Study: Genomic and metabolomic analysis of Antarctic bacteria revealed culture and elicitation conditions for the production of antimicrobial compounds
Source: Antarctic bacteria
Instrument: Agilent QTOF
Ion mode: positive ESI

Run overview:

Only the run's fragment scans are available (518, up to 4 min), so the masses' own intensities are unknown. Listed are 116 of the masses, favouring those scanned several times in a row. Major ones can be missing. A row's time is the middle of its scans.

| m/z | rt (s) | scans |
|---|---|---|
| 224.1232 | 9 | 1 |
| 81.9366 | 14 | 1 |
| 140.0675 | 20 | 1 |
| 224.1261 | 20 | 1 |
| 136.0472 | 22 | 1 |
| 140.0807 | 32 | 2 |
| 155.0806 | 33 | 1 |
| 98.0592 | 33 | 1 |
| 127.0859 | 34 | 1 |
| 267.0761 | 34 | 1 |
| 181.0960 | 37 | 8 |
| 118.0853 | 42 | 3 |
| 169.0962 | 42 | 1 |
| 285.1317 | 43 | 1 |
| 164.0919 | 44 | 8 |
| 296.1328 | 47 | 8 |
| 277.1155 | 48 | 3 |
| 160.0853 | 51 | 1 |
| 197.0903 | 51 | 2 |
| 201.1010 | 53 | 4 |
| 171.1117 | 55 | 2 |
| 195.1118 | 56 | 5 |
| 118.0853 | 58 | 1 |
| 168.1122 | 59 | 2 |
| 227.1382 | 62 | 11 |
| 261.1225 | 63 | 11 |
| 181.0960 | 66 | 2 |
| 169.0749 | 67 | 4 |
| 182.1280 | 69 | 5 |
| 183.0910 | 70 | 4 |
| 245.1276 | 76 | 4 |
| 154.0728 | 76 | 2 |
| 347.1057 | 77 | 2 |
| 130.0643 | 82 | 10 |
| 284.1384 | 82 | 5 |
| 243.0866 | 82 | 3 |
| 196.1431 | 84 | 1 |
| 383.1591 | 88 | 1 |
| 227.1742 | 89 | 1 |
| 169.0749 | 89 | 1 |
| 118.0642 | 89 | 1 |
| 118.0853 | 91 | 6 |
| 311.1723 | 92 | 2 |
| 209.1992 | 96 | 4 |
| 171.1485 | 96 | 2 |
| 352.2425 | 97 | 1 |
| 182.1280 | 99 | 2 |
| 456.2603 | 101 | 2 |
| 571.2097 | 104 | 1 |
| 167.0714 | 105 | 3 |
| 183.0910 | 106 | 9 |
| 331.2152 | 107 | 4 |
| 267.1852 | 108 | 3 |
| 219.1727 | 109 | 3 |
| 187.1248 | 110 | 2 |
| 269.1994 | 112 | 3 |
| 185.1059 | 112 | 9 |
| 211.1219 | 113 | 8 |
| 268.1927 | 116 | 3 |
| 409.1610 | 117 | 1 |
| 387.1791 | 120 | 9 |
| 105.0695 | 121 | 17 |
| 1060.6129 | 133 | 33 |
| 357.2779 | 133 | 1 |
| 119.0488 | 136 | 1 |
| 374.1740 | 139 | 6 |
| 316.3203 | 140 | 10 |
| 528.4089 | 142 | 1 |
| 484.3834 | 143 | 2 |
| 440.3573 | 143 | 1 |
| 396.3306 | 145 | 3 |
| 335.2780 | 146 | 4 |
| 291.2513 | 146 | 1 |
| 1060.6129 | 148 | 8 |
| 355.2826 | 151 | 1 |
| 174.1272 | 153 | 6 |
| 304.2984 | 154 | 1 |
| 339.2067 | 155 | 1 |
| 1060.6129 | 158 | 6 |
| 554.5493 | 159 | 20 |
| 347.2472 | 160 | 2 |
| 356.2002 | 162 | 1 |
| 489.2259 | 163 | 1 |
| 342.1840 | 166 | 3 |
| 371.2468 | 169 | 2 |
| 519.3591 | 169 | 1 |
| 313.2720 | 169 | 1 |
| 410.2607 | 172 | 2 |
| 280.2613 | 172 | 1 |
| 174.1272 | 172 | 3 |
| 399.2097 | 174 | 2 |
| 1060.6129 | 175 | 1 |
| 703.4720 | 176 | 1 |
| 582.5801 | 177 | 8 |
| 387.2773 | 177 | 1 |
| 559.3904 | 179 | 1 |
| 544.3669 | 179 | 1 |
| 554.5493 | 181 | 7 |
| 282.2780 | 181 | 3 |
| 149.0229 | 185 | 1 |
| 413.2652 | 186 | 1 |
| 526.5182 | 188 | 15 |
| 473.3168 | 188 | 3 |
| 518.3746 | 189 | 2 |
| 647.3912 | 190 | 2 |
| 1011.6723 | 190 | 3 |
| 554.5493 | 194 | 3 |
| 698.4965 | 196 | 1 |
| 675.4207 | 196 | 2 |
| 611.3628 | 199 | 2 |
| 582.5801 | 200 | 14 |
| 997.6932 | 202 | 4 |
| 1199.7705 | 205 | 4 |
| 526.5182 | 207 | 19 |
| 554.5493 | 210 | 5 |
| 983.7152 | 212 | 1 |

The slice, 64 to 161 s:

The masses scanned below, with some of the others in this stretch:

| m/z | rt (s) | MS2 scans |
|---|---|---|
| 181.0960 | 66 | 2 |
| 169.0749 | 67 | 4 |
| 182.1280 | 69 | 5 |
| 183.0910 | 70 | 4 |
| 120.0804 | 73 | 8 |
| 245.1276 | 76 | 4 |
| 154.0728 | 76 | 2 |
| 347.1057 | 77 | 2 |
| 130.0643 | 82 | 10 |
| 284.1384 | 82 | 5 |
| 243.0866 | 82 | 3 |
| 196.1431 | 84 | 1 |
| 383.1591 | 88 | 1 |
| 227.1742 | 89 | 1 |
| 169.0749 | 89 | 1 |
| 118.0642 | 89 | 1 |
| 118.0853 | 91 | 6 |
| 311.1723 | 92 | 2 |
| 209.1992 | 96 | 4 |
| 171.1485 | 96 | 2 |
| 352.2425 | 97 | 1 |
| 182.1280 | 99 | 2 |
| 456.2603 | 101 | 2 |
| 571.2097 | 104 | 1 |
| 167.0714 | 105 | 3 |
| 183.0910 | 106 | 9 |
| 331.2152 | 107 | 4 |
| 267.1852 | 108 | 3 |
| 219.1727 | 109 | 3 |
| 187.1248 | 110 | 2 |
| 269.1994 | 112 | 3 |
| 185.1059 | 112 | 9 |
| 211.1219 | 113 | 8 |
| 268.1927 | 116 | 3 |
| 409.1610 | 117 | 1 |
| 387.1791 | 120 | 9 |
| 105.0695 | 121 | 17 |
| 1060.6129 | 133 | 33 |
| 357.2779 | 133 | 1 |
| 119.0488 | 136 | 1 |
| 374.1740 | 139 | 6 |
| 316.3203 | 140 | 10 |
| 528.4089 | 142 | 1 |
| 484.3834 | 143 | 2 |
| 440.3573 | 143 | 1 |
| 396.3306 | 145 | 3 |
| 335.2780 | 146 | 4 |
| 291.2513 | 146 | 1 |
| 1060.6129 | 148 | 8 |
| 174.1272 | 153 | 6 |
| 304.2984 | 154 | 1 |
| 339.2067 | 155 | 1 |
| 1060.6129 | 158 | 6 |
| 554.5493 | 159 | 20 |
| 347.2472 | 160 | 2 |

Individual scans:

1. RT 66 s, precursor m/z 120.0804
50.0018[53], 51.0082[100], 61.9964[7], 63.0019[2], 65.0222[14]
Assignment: The ion is C8H10N+. This scan alone may not settle the call. Much of the strong signal is not assigned to this ion.

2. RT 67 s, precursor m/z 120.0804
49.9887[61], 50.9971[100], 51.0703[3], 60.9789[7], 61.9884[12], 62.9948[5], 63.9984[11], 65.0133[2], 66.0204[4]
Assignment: The ion is C8H10N+. This scan alone may not settle the call. Much of the strong signal is not assigned to this ion.

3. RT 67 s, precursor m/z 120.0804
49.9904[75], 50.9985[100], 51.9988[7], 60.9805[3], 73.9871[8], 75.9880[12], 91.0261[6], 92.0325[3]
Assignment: The ion is C8H10N+. This scan alone may not settle the call. Much of the strong signal is not assigned to this ion.

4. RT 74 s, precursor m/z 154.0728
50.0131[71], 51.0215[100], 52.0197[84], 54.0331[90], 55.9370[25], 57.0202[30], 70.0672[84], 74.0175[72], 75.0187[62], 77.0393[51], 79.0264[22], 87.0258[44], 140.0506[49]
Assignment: Tentatively Hydracarbazine, NNc1ccc(C(N)=O)nn1 (C5H7N5O, [M+H]+). Much of the strong signal is not assigned to this ion.

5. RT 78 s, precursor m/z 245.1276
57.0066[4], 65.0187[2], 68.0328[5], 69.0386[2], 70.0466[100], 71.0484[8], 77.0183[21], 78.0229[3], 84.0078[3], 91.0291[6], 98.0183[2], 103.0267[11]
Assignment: Ion formula probably C14H17N2O2+. This scan alone may not settle the call. Much of the strong signal is not assigned to this ion.

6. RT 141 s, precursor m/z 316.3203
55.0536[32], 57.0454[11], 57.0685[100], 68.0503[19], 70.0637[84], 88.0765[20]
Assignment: Tentatively 2-[2-hydroxyethyl(pentadecyl)amino]ethanol, CCCCCCCCCCCCCCCN(CCO)CCO or a related isomer (C19H41NO2, [M+H]+). (p = 0.56).
Fragment ions: 88.0765: C4H10NO+; 70.0637: C4H8N+; 68.0503: C4H6N+; 57.0685: C4H9+; 55.0536: C4H7+

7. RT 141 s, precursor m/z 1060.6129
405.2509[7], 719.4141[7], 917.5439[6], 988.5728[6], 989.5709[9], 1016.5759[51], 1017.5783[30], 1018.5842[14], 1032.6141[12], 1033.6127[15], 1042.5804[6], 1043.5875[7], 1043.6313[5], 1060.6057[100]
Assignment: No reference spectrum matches. No formula scored well. Precursor loses NH3 to 1043.5875, CO to 1032.6141.

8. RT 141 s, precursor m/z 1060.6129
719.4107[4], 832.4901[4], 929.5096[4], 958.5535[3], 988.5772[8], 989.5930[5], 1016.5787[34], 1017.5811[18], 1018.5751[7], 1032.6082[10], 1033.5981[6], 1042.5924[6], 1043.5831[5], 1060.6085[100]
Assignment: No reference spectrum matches. No formula scored well. Precursor loses NH3 to 1043.5831, HCN to 1033.5981.

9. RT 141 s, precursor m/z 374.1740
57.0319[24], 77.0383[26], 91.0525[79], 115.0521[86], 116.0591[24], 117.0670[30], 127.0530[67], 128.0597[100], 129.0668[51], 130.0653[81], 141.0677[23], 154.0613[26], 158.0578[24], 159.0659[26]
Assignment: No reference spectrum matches. No formula scored well. Low-mass fragments fit 130.0653 C9H8N+, 57.0319 C3H5O+. Commonly read as 130.0653 (indole methylene), though other structures fit.

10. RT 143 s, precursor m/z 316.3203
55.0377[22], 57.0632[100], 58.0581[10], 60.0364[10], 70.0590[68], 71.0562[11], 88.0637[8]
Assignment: The ion is C19H42NO2+. This scan alone may not settle the call. Much of the strong signal is not assigned to this ion.

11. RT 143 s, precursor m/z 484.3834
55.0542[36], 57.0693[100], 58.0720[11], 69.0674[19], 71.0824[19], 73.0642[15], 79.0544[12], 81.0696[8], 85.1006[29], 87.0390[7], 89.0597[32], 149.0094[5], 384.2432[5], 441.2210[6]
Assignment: Likely formula C24H50O8 ([M+NH4]+, ion C24H54NO8+). (p = 0.89).
Structure candidates for C24H50O8 [M+NH4]+, most likely first: CCCCCCCCCCOCCOCCOCCOCCOCCOCCOCCO 0.50; CC(C)CCCCCCCOCCOCCOCCOCCOCCOCCOCCO 0.05; CCCCCCCCOCCOCCOCCOCCOCCOCCOCCOCC 0.04; none of these 0.41
Fragment ions: 89.0597: C4H9O2+; 85.1006: C6H13+; 81.0696: C6H9+; 79.0544: C6H7+; 73.0642: C4H9O+; 57.0693: C4H9+; 55.0542: C4H7+

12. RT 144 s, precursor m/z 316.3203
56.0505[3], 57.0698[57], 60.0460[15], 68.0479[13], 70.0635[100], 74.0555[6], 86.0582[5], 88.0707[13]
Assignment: Tentatively 2-[2-hydroxyethyl(pentadecyl)amino]ethanol, CCCCCCCCCCCCCCCN(CCO)CCO or a related isomer (C19H41NO2, [M+H]+). (p = 0.54).
Fragment ions: 86.0582: C4H8NO+; 70.0635: C4H8N+; 68.0479: C4H6N+; 57.0698: C4H9+

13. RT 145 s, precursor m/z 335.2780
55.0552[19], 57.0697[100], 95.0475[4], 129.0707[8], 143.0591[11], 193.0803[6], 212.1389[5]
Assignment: Ion formula probably C18H39O5+. (p = 0.72).
Fragment ions: 95.0475: C6H7O+; 57.0697: C4H9+; 55.0552: C4H7+

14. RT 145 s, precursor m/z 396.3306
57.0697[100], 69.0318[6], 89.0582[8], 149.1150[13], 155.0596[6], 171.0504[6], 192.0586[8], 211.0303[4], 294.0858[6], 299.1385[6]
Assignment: Likely formula C20H42O6 ([M+NH4]+, ion C20H46NO6+). (p = 0.72). Likely class: Organooxygen compounds. This scan alone may not settle the call.
Structure candidates for C20H42O6 [M+NH4]+, most likely first: 2-[2-[2-[2-(2-decoxyethoxy)ethoxy]ethoxy]ethoxy]ethanol, CCCCCCCCCCOCCOCCOCCOCCOCCO 0.27; CCCCCCC(C)CCOCCOCCOCCOCCOCCO 0.04; none of these 0.69
Fragment ions: 89.0582: C4H9O2+; 69.0318: C4H5O+; 57.0697: C4H9+

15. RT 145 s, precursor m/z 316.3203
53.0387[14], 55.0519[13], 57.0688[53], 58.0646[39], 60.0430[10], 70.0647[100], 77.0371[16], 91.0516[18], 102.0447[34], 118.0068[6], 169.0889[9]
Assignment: Likely formula C19H41NO2 ([M+H]+, ion C19H42NO2+). (p = 0.72).
Fragment ions: 70.0647: C4H8N+; 60.0430: C2H6NO+; 58.0646: C3H8N+; 57.0688: C4H9+; 53.0387: C4H5+

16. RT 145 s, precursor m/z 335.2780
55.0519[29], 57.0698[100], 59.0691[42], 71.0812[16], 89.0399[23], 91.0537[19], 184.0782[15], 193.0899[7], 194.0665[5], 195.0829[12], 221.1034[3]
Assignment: Likely formula C18H38O5 ([M+H]+, ion C18H39O5+). (p = 0.92). Likely class: Organooxygen compounds. This scan alone may not settle the call.
Structure candidates for C18H38O5 [M+H]+, most likely first: 2-[2-[2-(2-decoxyethoxy)ethoxy]ethoxy]ethanol, CCCCCCCCCCOCCOCCOCCOCCO 0.42; 2-[2-[2-[2-(3-methylnonoxy)ethoxy]ethoxy]ethoxy]ethanol, CCCCCCC(C)CCOCCOCCOCCOCCO 0.05; none of these 0.53
Fragment ions: 91.0537: C7H7+; 89.0399: C7H5+; 57.0698: C4H9+

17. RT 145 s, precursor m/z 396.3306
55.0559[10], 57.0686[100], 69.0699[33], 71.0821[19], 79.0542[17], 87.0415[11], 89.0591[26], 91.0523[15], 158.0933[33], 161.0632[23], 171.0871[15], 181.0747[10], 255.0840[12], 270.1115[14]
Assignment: Likely formula C20H42O6 ([M+NH4]+, ion C20H46NO6+). This scan alone may not settle the call. (p = 0.71).
Fragment ions: 89.0591: C4H9O2+; 79.0542: C6H7+; 69.0699: C5H9+; 57.0686: C4H9+

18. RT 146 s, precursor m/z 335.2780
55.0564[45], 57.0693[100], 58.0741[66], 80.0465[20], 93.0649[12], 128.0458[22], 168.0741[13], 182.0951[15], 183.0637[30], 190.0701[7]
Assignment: Ion formula probably C18H39O5+. This scan alone may not settle the call.

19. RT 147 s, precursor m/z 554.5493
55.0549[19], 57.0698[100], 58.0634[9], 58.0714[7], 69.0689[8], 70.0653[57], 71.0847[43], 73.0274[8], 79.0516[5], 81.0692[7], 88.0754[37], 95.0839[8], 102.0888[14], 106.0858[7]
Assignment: Ion formula probably C35H72NO3+. (p = 0.88).
Fragment ions: 95.0839: C7H11+; 81.0692: C6H9+; 73.0274: C3H5O2+; 71.0847: C5H11+; 69.0689: C5H9+; 57.0698: C4H9+; 55.0549: C4H7+

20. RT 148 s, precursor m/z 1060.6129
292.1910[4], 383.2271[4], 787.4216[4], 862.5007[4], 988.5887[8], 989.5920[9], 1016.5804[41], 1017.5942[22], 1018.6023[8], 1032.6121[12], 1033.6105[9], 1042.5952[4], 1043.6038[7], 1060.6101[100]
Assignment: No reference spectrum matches. No formula scored well. Precursor loses CO to 1032.6121, C2H2O to 1018.6023.

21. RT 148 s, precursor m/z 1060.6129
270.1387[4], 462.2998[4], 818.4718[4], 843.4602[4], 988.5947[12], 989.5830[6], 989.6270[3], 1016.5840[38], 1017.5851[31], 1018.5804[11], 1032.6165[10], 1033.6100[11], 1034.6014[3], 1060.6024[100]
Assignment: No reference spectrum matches. No formula scored well. Precursor loses HCN to 1033.6100, CO to 1032.6165.

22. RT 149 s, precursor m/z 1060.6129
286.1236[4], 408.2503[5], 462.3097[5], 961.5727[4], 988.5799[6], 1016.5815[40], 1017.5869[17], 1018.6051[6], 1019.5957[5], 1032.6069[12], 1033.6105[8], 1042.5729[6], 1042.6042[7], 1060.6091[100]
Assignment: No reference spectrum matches. No formula scored well. Precursor loses H2O to 1042.6042, C2H2O to 1018.6051.

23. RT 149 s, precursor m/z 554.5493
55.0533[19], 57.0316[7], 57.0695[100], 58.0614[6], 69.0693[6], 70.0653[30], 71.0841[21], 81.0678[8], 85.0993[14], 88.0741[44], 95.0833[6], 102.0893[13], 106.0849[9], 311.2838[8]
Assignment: Ion formula probably C35H72NO3+. (p = 0.88).
Fragment ions: 85.0993: C6H13+; 71.0841: C5H11+; 69.0693: C5H9+; 57.0695: C4H9+; 55.0533: C4H7+

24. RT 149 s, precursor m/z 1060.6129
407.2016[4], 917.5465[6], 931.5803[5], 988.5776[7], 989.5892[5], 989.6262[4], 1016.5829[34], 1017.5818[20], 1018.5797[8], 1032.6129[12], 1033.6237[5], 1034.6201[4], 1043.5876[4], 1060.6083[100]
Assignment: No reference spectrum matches. No formula scored well. Precursor loses NH3 to 1043.5876, CO to 1032.6129.

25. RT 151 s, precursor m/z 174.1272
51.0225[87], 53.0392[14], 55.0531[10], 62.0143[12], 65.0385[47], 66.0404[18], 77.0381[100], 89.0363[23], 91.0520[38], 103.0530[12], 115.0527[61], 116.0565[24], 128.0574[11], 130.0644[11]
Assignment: Tentatively 2,2,4-Trimethyl-1,2-dihydroquinoline, CC1=CC(C)(C)Nc2ccccc21 (C12H15N, [M+H]+). (p = 0.55).
Structure candidates for C12H15N [M+H]+, most likely first: 2,2,4-Trimethyl-1,2-dihydroquinoline, CC1=CC(C)(C)Nc2ccccc21 0.55; none of these 0.45
Fragment ions: 130.0644: C9H8N+ (loss of C3H8); 115.0527: C9H7+ (loss of C3H9N); 103.0530: C8H7+ (loss of C4H9N); 77.0381: C6H5+ (loss of C6H11N); 65.0385: C5H5+; 55.0531: C4H7+; 53.0392: C4H5+; 51.0225: C4H3+

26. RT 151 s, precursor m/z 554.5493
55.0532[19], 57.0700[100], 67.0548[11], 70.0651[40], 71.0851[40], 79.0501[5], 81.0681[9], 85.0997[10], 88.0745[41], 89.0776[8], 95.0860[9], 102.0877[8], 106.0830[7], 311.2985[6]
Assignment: Ion formula probably C35H72NO3+. (p = 0.88).
Fragment ions: 95.0860: C7H11+; 85.0997: C6H13+; 81.0681: C6H9+; 71.0851: C5H11+; 67.0548: C5H7+; 57.0700: C4H9+; 55.0532: C4H7+

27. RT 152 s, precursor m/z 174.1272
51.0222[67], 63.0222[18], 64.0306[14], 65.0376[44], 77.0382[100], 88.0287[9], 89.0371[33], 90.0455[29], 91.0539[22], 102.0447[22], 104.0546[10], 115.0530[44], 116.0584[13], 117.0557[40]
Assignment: Tentatively 2,2,4-Trimethyl-1,2-dihydroquinoline, CC1=CC(C)(C)Nc2ccccc21 (C12H15N, [M+H]+). (p = 0.55).
Structure candidates for C12H15N [M+H]+, most likely first: 2,2,4-Trimethyl-1,2-dihydroquinoline, CC1=CC(C)(C)Nc2ccccc21 0.55; none of these 0.45
Fragment ions: 115.0530: C9H7+ (loss of C3H9N); 91.0539: C7H7+ (loss of C5H9N); 89.0371: C7H5+ (loss of C5H11N); 77.0382: C6H5+ (loss of C6H11N); 65.0376: C5H5+; 63.0222: C5H3+; 51.0222: C4H3+

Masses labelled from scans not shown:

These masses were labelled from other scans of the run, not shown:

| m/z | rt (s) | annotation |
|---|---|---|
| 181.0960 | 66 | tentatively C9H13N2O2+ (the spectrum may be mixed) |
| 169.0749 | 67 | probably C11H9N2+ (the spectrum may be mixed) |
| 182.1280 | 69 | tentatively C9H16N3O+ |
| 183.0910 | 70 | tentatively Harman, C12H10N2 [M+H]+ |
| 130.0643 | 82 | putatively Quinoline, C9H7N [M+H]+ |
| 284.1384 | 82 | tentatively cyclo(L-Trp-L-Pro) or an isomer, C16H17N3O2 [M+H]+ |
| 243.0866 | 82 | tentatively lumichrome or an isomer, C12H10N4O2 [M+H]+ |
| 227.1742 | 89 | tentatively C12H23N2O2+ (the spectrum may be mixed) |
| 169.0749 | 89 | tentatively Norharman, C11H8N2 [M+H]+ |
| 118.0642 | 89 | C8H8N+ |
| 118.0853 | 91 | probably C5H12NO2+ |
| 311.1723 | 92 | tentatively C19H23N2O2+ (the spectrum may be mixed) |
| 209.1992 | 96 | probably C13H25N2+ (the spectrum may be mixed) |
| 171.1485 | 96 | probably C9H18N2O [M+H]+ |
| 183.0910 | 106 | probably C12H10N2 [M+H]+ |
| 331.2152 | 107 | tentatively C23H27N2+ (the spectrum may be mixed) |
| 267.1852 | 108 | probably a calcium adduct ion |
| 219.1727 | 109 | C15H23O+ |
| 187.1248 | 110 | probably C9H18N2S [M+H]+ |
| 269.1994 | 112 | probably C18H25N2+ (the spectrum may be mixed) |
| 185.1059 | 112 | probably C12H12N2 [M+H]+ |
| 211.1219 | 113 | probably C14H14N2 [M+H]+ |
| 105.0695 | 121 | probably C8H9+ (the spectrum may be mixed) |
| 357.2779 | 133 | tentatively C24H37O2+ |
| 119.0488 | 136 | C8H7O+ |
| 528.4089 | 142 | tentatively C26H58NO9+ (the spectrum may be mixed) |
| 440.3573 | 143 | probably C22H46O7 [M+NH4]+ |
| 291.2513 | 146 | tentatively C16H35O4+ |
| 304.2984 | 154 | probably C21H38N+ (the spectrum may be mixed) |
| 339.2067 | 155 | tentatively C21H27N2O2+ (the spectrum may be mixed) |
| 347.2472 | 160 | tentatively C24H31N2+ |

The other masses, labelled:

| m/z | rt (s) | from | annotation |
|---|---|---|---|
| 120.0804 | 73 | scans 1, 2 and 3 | probably C8H10N+ (the spectrum may be mixed) |
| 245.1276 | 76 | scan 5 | tentatively C14H17N2O2+ (the spectrum may be mixed) |
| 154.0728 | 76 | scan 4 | tentatively Hydracarbazine, C5H7N5O [M+H]+ (the spectrum may be mixed) |
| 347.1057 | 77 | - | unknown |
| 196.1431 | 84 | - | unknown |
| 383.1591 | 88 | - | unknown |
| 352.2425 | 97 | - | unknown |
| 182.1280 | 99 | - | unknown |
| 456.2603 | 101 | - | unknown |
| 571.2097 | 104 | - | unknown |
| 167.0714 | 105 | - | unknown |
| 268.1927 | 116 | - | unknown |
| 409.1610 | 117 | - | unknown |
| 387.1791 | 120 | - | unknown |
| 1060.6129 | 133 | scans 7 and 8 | unknown |
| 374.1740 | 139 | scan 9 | unknown |
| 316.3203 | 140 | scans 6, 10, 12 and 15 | tentatively 2-[2-hydroxyethyl(pentadecyl)amino]ethanol or an isomer, C19H41NO2 [M+H]+, usually a lab contaminant |
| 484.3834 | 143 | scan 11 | probably C24H50O8 [M+NH4]+ |
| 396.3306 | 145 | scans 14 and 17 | probably C20H42O6 [M+NH4]+ |
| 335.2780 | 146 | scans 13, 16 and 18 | probably C18H38O5 [M+H]+ |
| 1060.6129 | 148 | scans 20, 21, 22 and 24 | unknown |
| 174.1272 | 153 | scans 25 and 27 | tentatively 2,2,4-Trimethyl-1,2-dihydroquinoline, C12H15N [M+H]+, usually a lab contaminant |
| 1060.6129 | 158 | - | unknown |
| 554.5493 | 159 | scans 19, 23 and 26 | tentatively C35H72NO3+ |